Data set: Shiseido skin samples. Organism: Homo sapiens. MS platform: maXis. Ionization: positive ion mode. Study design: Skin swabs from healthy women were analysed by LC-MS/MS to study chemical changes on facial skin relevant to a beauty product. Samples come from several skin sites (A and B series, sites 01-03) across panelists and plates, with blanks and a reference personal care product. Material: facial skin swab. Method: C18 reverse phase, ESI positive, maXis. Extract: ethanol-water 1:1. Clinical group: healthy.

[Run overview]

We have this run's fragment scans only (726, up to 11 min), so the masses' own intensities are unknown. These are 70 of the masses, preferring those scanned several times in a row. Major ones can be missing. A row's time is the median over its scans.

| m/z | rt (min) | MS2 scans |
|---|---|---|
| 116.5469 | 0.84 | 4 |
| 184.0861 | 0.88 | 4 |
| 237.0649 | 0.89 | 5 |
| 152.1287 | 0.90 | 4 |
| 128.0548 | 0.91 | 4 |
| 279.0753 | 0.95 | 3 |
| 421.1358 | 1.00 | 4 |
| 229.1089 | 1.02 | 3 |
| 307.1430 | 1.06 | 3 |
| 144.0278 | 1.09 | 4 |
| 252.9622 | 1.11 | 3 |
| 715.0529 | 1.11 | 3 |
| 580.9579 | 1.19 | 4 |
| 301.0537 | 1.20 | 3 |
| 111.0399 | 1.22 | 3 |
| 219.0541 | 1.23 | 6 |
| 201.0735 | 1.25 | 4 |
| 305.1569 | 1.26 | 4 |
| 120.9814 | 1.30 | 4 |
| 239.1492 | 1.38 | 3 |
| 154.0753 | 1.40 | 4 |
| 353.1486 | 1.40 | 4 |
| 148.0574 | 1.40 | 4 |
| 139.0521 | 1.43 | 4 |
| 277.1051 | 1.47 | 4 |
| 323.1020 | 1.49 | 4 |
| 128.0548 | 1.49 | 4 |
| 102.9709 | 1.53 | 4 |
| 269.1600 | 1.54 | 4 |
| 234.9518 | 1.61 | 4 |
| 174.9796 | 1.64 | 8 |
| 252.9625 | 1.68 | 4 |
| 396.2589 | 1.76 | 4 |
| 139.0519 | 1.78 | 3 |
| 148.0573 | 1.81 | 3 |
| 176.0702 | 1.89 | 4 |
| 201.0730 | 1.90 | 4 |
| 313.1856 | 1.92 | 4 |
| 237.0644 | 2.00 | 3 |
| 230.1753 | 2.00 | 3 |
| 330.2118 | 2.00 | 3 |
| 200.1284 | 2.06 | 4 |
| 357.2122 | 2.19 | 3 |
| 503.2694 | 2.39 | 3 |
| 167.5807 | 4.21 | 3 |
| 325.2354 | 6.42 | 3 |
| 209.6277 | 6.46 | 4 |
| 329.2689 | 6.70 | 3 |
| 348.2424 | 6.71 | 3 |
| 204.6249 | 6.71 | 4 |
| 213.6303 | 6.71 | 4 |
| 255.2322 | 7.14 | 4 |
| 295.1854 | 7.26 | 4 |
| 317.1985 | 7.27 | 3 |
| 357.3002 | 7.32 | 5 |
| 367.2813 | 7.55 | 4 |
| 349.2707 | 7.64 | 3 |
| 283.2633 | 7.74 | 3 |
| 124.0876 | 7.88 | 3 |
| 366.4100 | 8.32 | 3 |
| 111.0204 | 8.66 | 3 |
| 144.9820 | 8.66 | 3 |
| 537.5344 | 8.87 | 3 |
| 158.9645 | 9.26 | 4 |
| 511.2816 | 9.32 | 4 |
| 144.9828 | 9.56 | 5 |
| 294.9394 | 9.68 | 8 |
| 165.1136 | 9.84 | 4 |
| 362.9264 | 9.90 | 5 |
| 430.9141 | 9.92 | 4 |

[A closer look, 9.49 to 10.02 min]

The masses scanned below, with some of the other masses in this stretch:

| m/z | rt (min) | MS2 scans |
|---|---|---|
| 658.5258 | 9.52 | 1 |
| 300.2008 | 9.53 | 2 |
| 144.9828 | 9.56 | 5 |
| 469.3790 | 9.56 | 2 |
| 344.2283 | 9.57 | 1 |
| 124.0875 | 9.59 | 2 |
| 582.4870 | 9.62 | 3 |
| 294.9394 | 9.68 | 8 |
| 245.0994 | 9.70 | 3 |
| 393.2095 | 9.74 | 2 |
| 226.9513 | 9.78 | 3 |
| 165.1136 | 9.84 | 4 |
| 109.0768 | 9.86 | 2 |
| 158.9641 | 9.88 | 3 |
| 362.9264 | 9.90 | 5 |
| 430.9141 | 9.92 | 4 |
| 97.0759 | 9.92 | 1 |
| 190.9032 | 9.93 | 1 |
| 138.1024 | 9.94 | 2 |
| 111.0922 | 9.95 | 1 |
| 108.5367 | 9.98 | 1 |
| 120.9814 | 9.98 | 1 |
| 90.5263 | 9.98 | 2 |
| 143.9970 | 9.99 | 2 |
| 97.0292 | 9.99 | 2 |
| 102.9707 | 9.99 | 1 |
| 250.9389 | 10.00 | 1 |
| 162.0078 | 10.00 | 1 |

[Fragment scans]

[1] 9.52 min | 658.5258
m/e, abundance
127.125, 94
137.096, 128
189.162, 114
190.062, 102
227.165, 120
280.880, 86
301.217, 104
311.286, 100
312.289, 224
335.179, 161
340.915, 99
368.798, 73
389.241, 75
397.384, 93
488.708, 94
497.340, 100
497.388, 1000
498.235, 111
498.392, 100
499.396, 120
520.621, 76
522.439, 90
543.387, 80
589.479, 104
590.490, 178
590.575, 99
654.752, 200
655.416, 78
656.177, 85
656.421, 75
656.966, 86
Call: Ion formula probably C37H72NO8+. (p = 0.74).
Annotated peaks:
  137.096 = C9H13O+
  227.165 = C13H23O3+
  301.217 = C20H29O2+
  312.289 = C19H38NO2+
  497.388 = C29H53O6+
  499.396 = C29H55O6+
  522.439 = C28H60NO7+
  543.387 = C30H55O8+

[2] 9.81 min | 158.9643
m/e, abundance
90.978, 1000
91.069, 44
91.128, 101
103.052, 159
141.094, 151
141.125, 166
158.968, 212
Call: Likely salt cluster ion. A better scan would help confirm this. (p = 0.95)

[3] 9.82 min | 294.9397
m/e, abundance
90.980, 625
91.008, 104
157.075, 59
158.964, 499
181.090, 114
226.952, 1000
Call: Likely salt cluster ion. (p = 0.97)

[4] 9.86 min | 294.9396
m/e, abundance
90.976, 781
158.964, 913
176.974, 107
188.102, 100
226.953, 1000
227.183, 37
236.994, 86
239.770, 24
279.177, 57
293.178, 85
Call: Likely salt cluster ion. (p = 0.97)

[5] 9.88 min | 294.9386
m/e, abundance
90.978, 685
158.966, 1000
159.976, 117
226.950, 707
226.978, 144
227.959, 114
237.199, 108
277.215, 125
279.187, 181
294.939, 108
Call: Likely salt cluster ion. (p = 0.97)

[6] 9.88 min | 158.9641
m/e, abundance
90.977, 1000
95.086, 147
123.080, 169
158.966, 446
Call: Likely salt cluster ion. A better scan would help confirm this. (p = 0.94)

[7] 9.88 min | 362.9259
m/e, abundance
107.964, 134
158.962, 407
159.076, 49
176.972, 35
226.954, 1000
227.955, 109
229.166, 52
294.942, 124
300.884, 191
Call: Likely salt cluster ion. (p = 0.80)

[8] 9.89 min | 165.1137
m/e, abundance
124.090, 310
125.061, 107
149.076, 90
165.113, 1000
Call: Ion formula probably C8H13N4+. A better scan would help confirm this.

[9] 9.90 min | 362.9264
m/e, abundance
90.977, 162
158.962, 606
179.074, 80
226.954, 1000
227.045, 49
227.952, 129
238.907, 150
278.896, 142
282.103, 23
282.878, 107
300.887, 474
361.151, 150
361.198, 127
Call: Likely salt cluster ion. (p = 0.80)

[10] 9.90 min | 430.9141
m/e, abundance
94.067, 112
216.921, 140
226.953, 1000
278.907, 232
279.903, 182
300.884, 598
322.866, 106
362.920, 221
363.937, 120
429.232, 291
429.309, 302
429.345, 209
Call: Likely salt cluster ion. A better scan would help confirm this. (p = 0.71)

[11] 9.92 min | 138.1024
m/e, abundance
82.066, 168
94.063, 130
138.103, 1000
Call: Likely formula C7H11N3 ([M+H]+, ion C7H12N3+). A better scan would help confirm this. (p = 0.82).
Structure candidates for C7H11N3 [M+H]+, most likely first:
  (5-methylimino-1,2-dihydropyridin-6-ylidene)methanamine, CN=C1C=CCNC1=CN: 0.20
  1,4,6-trimethylpyrimidin-2-imine, Cc1cc(C)n(C)c(=N)n1: 0.06
  4,6,6-trimethyl-1,3,5-triazepine, CC1=NC(C)(C)C=NC=N1: 0.05
  other: 0.69
Annotated peaks:
  82.066 = C5H8N+
  138.103 = C7H12N3+ (precursor)

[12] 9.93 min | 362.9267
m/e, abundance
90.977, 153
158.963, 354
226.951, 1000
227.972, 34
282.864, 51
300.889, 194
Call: Likely salt cluster ion. (p = 0.80)

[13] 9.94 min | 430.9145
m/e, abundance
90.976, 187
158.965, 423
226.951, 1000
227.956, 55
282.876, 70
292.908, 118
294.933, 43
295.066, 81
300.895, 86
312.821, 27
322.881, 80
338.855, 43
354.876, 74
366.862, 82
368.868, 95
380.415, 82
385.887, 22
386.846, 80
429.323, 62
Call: Likely salt cluster ion. (p = 0.80)

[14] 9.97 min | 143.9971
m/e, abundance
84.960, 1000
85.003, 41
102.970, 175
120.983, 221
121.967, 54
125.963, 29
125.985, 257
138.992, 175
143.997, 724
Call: Likely inorganic or metal-containing ion. (p = 0.80)

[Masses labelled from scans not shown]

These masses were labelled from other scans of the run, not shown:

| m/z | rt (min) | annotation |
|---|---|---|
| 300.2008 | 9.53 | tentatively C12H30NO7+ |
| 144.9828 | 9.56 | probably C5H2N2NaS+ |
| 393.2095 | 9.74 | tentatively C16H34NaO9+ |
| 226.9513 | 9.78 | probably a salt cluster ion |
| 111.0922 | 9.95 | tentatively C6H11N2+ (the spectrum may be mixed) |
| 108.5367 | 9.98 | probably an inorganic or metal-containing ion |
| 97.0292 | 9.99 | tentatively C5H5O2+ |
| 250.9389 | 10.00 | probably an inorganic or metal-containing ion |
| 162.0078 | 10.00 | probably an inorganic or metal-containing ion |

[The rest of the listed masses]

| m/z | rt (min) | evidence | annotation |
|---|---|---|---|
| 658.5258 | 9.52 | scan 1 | tentatively C37H72NO8+ |
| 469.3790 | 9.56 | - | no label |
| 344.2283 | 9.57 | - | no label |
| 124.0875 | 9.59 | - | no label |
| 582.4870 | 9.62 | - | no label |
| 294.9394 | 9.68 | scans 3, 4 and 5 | probably a salt cluster ion |
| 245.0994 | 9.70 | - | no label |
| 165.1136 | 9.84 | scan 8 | tentatively C8H13N4+ |
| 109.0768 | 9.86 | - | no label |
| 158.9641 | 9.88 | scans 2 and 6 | probably a salt cluster ion |
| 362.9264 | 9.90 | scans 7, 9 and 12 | probably a salt cluster ion |
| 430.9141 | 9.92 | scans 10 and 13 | probably a salt cluster ion |
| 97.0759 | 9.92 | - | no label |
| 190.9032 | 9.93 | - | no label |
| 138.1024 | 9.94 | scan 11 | probably C7H11N3 [M+H]+ |
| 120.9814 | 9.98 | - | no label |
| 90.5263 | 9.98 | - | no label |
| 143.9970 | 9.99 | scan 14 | probably an inorganic or metal-containing ion |
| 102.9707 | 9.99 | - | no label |